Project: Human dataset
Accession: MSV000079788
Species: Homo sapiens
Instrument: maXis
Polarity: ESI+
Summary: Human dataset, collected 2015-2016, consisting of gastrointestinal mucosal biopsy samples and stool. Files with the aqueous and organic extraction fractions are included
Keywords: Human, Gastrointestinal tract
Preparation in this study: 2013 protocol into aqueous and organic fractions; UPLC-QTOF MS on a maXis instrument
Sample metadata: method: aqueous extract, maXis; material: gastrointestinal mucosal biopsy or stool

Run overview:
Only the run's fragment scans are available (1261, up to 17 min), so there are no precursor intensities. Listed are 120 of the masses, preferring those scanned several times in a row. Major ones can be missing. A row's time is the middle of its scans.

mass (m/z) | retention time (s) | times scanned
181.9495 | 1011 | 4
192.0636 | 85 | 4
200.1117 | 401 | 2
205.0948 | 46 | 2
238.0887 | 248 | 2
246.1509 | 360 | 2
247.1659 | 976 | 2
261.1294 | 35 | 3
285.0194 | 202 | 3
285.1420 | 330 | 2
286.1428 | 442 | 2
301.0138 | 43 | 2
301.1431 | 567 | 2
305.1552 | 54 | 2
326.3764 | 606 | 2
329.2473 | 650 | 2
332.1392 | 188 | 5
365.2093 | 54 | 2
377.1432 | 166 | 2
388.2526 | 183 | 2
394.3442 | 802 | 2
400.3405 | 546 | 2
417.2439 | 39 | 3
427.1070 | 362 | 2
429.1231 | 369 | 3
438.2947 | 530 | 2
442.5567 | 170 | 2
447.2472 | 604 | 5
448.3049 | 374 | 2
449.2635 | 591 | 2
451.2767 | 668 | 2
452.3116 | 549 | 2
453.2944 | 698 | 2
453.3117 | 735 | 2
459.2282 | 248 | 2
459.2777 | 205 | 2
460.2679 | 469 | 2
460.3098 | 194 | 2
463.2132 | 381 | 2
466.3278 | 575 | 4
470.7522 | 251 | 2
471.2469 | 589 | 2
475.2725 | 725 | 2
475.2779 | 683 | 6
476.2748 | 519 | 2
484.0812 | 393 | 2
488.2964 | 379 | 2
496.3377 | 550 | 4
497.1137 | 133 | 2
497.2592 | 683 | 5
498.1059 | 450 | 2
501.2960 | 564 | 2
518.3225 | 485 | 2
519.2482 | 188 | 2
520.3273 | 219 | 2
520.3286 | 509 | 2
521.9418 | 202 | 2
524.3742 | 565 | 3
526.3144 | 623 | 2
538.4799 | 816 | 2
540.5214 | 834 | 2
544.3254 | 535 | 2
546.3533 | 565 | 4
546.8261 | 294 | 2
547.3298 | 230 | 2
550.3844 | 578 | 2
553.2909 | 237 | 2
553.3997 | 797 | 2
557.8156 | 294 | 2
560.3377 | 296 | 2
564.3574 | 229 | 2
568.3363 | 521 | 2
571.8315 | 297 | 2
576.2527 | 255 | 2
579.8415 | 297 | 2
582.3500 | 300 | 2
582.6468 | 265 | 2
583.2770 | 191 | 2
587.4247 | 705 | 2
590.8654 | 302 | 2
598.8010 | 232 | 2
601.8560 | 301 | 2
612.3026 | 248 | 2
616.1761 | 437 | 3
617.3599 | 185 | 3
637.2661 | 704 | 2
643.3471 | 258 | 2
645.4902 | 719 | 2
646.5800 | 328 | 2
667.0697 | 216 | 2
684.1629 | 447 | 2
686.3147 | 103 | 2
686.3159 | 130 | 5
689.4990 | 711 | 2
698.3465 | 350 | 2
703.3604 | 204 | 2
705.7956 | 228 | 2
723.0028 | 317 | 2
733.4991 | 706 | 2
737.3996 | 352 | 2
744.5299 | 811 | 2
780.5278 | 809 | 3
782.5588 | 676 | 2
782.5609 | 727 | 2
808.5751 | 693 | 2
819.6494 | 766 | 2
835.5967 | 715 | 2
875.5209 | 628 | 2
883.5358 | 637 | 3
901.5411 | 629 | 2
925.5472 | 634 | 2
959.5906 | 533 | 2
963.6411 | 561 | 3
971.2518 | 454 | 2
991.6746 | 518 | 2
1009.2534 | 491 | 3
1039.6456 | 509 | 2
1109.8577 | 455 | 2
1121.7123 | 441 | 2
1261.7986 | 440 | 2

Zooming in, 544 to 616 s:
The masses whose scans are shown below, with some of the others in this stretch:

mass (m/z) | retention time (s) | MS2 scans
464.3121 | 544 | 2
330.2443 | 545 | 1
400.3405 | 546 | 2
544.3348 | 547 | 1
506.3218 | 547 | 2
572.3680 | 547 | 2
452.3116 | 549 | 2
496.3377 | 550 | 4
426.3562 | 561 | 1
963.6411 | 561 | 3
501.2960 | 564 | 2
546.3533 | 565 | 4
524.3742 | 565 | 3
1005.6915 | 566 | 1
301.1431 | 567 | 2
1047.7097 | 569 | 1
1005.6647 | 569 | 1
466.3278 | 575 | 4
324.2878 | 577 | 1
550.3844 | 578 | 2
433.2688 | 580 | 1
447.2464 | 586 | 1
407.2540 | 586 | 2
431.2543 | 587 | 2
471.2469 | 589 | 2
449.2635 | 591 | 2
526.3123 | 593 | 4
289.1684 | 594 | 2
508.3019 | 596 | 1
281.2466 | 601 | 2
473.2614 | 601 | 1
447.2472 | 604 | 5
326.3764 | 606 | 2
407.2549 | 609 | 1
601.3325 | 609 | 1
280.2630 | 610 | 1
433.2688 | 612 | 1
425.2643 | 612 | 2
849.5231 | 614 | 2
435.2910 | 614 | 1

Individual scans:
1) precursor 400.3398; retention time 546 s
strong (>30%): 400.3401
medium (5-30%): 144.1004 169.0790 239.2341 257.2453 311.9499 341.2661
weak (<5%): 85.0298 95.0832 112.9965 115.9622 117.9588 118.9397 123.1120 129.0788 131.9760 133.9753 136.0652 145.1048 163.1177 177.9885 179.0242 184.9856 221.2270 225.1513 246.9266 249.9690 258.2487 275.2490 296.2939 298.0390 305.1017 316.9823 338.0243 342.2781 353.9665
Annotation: Ion formula C23H46NO4+; adduct and structure open. Likely class: Fatty Acyls.
Assigned peaks:
- m/z 144.1004 C7H14NO2+
- m/z 221.2270 C16H29+
- m/z 239.2341 C16H31O+
- m/z 257.2453 C16H33O2+
- m/z 296.2939 C19H38NO+
- m/z 341.2661 C20H37O4+ (loss of C3H9N)
- m/z 400.3401 C23H46NO4+ precursor

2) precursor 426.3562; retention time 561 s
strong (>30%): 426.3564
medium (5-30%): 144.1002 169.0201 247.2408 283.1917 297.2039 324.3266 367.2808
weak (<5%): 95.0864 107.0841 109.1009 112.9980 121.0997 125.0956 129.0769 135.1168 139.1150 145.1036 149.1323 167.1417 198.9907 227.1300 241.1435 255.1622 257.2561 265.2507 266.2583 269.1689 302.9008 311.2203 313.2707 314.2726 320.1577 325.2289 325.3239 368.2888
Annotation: Ion formula C25H48NO4+; adduct and structure open. Likely class: Fatty Acyls.
Assigned peaks:
- m/z 95.0864 C7H11+
- m/z 107.0841 C8H11+
- m/z 109.1009 C8H13+
- m/z 121.0997 C9H13+
- m/z 125.0956 C8H13O+
- m/z 135.1168 C10H15+
- m/z 144.1002 C7H14NO2+
- m/z 149.1323 C11H17+
- m/z 167.1417 C11H19O+
- m/z 241.1435 C13H21O4+
- m/z 247.2408 C18H31+
- m/z 265.2507 C18H33O+
- m/z 283.1917 C16H27O4+
- m/z 297.2039 C17H29O4+
- m/z 311.2203 C18H31O4+
- m/z 313.2707 C19H37O3+
- m/z 324.3266 C21H42NO+
- m/z 367.2808 C22H39O4+ (loss of C3H9N)
- m/z 426.3564 C25H48NO4+ precursor

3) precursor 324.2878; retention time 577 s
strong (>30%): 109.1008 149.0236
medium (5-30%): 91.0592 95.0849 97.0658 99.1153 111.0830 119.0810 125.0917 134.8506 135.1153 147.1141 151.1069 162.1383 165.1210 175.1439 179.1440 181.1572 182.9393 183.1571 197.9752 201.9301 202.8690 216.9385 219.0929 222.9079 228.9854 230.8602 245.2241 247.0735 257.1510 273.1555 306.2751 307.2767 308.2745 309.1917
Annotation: Ion formula probably C20H38NO2+. Much of the strong signal is not assigned to this ion.

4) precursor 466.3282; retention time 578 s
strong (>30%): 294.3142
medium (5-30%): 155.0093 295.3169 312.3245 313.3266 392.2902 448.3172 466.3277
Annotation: C23H49NO6P+; most likely C23H48NO6P as [M+H]+. No structure assigned.
Assigned peaks:
- m/z 155.0093 C3H8O5P+
- m/z 294.3142 C20H40N+
- m/z 312.3245 C20H42NO+
- m/z 392.2902 C20H43NO4P+ (loss of C3H6O2)
- m/z 448.3172 C23H47NO5P+ (loss of H2O)
- m/z 466.3277 C23H49NO6P+ precursor
Chance of each structure for C23H48NO6P [M+H]+:
- CCCCCCCCC=CCCCCCCCCNCCOP(=O)(O)OCC(O)CO (in silico) 0.09
- none of these 0.91

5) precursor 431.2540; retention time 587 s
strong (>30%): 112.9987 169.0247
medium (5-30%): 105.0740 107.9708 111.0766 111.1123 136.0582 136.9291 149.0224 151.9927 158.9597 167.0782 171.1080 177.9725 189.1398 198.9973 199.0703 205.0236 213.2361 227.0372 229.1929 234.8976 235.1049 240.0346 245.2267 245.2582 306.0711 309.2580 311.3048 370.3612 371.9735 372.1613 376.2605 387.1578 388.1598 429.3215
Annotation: Ion formula C22H40O6P+; adduct and structure open. Another ion of the same compound would help confirm this.
Assigned peaks:
- m/z 112.9987 CH6O4P+
- m/z 149.0224 C8H5O3+
- m/z 169.0247 C4H10O5P+
- m/z 199.0703 C6H16O5P+
- m/z 205.0236 C7H10O5P+
- m/z 229.1929 C17H25+
- m/z 245.2267 C18H29+

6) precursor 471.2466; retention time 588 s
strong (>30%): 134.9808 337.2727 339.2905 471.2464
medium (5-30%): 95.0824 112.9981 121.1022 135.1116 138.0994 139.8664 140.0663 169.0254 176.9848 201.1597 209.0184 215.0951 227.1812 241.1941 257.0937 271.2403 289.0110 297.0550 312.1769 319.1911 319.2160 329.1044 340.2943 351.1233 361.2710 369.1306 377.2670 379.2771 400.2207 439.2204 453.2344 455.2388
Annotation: C22H41NaO7P+; most likely C22H41O7P as [M+Na]+. No structure assigned. Another ion of the same compound would help confirm this.
Assigned peaks:
- m/z 134.9808 CH5NaO4P+
- m/z 241.1941 C18H25+
- m/z 319.1911 C19H27O4+
- m/z 339.2905 C21H39O3+
- m/z 361.2710 C21H38NaO3+
- m/z 377.2670 C21H38NaO4+ (loss of CH3O3P)
- m/z 379.2771 C21H40NaO4+ (loss of CHO3P)
- m/z 439.2204 C21H37NaO6P+ (loss of CH4O)
- m/z 453.2344 C22H39NaO6P+ (loss of H2O)
- m/z 471.2464 C22H41NaO7P+ precursor

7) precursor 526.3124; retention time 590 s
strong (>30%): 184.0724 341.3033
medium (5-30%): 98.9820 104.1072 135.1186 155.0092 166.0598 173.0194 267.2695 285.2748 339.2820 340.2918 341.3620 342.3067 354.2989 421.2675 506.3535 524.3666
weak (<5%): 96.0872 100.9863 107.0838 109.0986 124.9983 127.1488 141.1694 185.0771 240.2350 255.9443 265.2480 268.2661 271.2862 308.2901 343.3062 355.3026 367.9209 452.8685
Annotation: [M+H]+ of LPS 18:0, C24H48NO9P.
Assigned peaks:
- m/z 98.9820 H4O4P+
- m/z 104.1072 C5H14NO+
- m/z 124.9983 C2H6O4P+
- m/z 127.1488 C9H19+
- m/z 155.0092 C3H8O5P+
- m/z 173.0194 C3H10O6P+
- m/z 184.0724 C5H15NO4P+
- m/z 267.2695 C18H35O+
- m/z 285.2748 C18H37O2+
- m/z 341.3033 C21H41O3+
- m/z 354.2989 C21H40NO3+
- m/z 421.2675 C21H42O6P+

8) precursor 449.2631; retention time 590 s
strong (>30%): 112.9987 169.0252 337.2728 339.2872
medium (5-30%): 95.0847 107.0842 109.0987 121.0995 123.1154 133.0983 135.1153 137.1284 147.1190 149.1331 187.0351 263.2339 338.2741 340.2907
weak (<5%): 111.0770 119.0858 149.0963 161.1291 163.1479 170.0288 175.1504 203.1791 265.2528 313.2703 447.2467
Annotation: Comes out with scan 6, and the two masses fit one molecule, C22H41O7P, as [M+Na]+ there and [M+H]+ here. The ion is then C22H42O7P+.
Assigned peaks:
- m/z 95.0847 C7H11+
- m/z 107.0842 C8H11+
- m/z 112.9987 CH6O4P+
- m/z 121.0995 C9H13+
- m/z 123.1154 C9H15+
- m/z 135.1153 C10H15+
- m/z 149.1331 C11H17+
- m/z 163.1479 C12H19+
- m/z 169.0252 C4H10O5P+
- m/z 187.0351 C4H12O6P+
- m/z 263.2339 C18H31O+
- m/z 313.2703 C19H37O3+
- m/z 337.2728 C21H37O3+
- m/z 339.2872 C21H39O3+
Chance of each structure for C22H41O7P [M+H]+:
- CCCCCC=CCC=CCCCCCCCC(=O)OCC(O)COP(=O)(O)OC 0.44
- CCCCCC=CCC=CCCCCCCCC(=O)OC(CO)COP(=O)(O)OC (in silico) 0.05
- none of these 0.51

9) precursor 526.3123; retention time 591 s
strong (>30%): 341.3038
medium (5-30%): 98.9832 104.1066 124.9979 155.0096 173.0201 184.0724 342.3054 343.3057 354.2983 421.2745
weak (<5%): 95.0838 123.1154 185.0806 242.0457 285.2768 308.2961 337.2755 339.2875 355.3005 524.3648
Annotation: [M+H]+ of LPS 18:0, C24H48NO9P.
Assigned peaks:
- m/z 98.9832 H4O4P+
- m/z 104.1066 C5H14NO+
- m/z 124.9979 C2H6O4P+
- m/z 155.0096 C3H8O5P+
- m/z 173.0201 C3H10O6P+
- m/z 184.0724 C5H15NO4P+
- m/z 339.2875 C21H39O3+
- m/z 341.3038 C21H41O3+
- m/z 354.2983 C21H40NO3+

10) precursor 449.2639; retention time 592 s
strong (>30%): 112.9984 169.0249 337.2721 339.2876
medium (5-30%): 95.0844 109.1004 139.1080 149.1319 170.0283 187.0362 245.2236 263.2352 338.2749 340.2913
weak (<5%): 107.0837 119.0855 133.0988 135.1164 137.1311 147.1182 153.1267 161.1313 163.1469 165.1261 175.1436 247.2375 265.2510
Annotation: Appears at about the same time as scan 6, and the two masses fit one molecule, C22H41O7P, as [M+Na]+ there and [M+H]+ here. That would make the ion C22H42O7P+.
Assigned peaks:
- m/z 95.0844 C7H11+
- m/z 109.1004 C8H13+
- m/z 112.9984 CH6O4P+
- m/z 135.1164 C10H15+
- m/z 149.1319 C11H17+
- m/z 153.1267 C10H17O+
- m/z 163.1469 C12H19+
- m/z 169.0249 C4H10O5P+
- m/z 245.2236 C18H29+
- m/z 263.2352 C18H31O+
- m/z 265.2510 C18H33O+
- m/z 337.2721 C21H37O3+
- m/z 339.2876 C21H39O3+
Chance of each structure for C22H41O7P [M+H]+:
- CCCCCC=CCC=CCCCCCCCC(=O)OCC(O)COP(=O)(O)OC 0.48
- CCCCCC=CCC=CCCCCCCCC(=O)OC(CO)COP(=O)(O)OC (in silico) 0.05
- none of these 0.47

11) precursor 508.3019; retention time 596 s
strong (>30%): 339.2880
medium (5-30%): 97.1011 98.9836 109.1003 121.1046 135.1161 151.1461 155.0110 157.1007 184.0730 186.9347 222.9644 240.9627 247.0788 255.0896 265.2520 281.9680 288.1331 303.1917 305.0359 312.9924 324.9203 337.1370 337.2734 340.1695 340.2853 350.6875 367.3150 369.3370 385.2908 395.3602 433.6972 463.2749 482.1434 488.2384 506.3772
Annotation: Ion formula probably C24H47NO8P+. Another ion of the same compound would help confirm this.
Assigned peaks:
- m/z 97.1011 C7H13+
- m/z 98.9836 H4O4P+
- m/z 109.1003 C8H13+
- m/z 135.1161 C10H15+
- m/z 151.1461 C11H19+
- m/z 157.1007 C12H13+
- m/z 222.9644 C5H4O8P+
- m/z 265.2520 C18H33O+
- m/z 288.1331 C13H23NO4P+
- m/z 337.1370 C14H26O7P+
- m/z 337.2734 C21H37O3+
- m/z 339.2880 C21H39O3+
- m/z 340.2853 C20H38NO3+
- m/z 367.3150 C23H43O3+
- m/z 369.3370 C23H45O3+
- m/z 385.2908 C22H41O5+
- m/z 463.2749 C23H44O7P+ (loss of CH3NO)

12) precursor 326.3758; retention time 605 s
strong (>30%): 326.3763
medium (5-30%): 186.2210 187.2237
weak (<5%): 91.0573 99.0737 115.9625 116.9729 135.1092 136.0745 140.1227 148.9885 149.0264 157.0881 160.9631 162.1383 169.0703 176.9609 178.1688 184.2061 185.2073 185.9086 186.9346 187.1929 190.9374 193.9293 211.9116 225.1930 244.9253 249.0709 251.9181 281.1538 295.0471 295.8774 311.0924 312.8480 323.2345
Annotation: Tentatively Didecyl-dimethylammonium, CCCCCCCCCC[N+](C)(C)CCCCCCCCCC or a related isomer (C22H48N, [M]+).
Assigned peaks:
- m/z 184.2061 C12H26N+
- m/z 186.2210 C12H28N+
- m/z 326.3763 C22H48N+ precursor

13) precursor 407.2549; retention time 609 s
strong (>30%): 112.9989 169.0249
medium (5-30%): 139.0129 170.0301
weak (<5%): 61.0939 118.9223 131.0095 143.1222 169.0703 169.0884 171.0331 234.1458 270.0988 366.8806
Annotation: Ion formula probably C20H40O6P+. Another ion of the same compound would help confirm this.
Assigned peaks:
- m/z 112.9989 CH6O4P+
- m/z 169.0249 C4H10O5P+

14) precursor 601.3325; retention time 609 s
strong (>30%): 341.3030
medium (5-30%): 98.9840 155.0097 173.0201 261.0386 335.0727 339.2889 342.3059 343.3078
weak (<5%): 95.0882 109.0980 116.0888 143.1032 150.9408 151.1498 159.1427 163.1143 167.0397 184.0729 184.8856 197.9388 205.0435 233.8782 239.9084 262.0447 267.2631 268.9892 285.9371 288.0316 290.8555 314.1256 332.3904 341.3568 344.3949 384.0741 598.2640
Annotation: [M+H]+ of LPI 18:0, C27H53O12P.
Assigned peaks:
- m/z 98.9840 H4O4P+
- m/z 155.0097 C3H8O5P+
- m/z 173.0201 C3H10O6P+
- m/z 261.0386 C13H9O6+
- m/z 335.0727 C9H20O11P+
- m/z 339.2889 C21H39O3+
- m/z 341.3030 C21H41O3+

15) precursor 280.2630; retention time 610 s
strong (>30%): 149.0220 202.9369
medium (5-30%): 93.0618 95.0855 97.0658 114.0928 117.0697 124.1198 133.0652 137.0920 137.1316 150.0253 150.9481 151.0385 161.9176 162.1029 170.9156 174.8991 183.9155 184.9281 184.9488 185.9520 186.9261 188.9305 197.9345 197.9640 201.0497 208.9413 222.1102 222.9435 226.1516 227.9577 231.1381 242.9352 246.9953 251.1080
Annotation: Ion formula probably C18H34NO+. A better scan would help confirm this. Much of the strong signal is not assigned to this ion.

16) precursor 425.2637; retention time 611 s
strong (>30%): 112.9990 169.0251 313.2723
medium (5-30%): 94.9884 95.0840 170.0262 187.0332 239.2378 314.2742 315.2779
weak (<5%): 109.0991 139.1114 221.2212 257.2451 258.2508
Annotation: Tentatively CCCCCCCCCCCCCCCC(=O)OCC(O)COP(=O)(O)OC or a related isomer (C20H41O7P, [M+H]+).
Assigned peaks:
- m/z 94.9884 CH4O3P+
- m/z 95.0840 C7H11+
- m/z 109.0991 C8H13+
- m/z 112.9990 CH6O4P+
- m/z 169.0251 C4H10O5P+
- m/z 239.2378 C16H31O+
- m/z 257.2451 C16H33O2+
- m/z 313.2723 C19H37O3+

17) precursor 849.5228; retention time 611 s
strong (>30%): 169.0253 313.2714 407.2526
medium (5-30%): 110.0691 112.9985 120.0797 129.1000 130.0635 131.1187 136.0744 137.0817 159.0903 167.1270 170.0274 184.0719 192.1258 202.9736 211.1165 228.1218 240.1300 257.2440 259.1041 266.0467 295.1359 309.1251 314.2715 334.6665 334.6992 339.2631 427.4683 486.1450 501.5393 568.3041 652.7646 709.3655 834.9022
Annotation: Elutes with scan 16, and the two masses fit one molecule, C20H41O7P, as [M+H]+ there and [2M+H]+ here. The ion is then C40H83O14P2+.
Assigned peaks:
- m/z 112.9985 CH6O4P+
- m/z 137.0817 C5H13O4+
- m/z 169.0253 C4H10O5P+
- m/z 202.9736 C6H4O6P+
- m/z 211.1165 C8H19O6+
- m/z 257.2440 C16H33O2+
- m/z 313.2714 C19H37O3+
- m/z 501.5393 C36H69+
- m/z 709.3655 C30H63O14P2+

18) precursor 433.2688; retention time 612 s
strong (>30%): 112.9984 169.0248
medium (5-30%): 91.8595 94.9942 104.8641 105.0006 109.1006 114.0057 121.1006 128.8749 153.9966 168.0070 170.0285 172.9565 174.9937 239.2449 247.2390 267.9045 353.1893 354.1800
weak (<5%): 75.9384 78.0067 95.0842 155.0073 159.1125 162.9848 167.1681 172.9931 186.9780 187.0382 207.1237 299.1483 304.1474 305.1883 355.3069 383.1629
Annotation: Ion formula probably C22H42O6P+. A better scan would help confirm this.
Assigned peaks:
- m/z 95.0842 C7H11+
- m/z 109.1006 C8H13+
- m/z 112.9984 CH6O4P+
- m/z 121.1006 C9H13+
- m/z 169.0248 C4H10O5P+
- m/z 247.2390 C18H31+
- m/z 305.1883 C15H30O4P+
- m/z 353.1893 C19H30O4P+

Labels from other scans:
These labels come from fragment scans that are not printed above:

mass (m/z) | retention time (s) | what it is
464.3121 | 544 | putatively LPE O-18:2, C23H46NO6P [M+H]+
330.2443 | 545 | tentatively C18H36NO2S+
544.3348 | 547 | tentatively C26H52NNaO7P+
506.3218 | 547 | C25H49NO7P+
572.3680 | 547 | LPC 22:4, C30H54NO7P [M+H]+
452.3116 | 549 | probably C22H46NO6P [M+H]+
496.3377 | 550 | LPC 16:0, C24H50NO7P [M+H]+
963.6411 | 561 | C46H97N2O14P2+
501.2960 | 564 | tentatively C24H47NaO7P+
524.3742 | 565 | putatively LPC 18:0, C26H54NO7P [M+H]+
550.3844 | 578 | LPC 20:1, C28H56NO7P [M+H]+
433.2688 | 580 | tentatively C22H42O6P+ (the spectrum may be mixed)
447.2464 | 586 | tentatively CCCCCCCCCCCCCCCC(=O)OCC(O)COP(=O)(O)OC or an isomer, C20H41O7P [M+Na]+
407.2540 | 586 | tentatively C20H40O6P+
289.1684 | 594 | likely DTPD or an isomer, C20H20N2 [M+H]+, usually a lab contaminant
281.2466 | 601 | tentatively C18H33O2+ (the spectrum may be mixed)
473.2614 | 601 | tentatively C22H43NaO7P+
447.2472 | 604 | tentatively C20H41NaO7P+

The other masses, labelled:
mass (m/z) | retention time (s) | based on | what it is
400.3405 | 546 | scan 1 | C23H46NO4+
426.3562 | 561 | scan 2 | C25H48NO4+
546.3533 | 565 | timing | probably [M+Na]+ of the molecule that gives 524.3742 (putatively LPC 18:0)
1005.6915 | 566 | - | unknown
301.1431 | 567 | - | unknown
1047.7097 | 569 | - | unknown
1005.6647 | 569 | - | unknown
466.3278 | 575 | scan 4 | probably C23H48NO6P [M+H]+
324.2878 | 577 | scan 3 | tentatively C20H38NO2+ (the spectrum may be mixed)
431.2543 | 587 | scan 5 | probably C22H40O6P+
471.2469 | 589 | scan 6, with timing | probably [M+Na]+ of the molecule that gives 449.2635 (C22H41O7P)
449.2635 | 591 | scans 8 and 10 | probably C22H41O7P [M+H]+
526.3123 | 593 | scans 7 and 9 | LPS 18:0, C24H48NO9P [M+H]+
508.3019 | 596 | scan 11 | tentatively C24H47NO8P+
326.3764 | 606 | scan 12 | tentatively Didecyl-dimethylammonium or an isomer, C22H48N [M]+, usually a lab contaminant
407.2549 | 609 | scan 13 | tentatively C20H40O6P+
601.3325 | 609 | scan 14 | LPI 18:0, C27H53O12P [M+H]+
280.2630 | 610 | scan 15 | tentatively C18H34NO+ (the spectrum may be mixed)
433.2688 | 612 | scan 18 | tentatively C22H42O6P+
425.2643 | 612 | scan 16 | tentatively CCCCCCCCCCCCCCCC(=O)OCC(O)COP(=O)(O)OC or an isomer, C20H41O7P [M+H]+
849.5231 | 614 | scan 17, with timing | probably [2M+H]+ of the molecule that gives 425.2643 (tentatively CCCCCCCCCCCCCCCC(=O)OCC(O)COP(=O)(O)OC or an isomer)
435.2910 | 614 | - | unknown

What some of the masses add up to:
- At 565 s, 2 masses probably come from one molecule, putatively LPC 18:0 (C26H54NO7P): 524.3742 [M+H]+ and 546.3533 [M+Na]+.
- At 591 s, 2 masses probably come from one molecule, C22H41O7P: 449.2635 [M+H]+ and 471.2469 [M+Na]+.
- At 612 s, 2 masses probably come from one molecule, tentatively CCCCCCCCCCCCCCCC(=O)OCC(O)COP(=O)(O)OC or an isomer (C20H41O7P): 425.2643 [M+H]+ and 849.5231 [2M+H]+.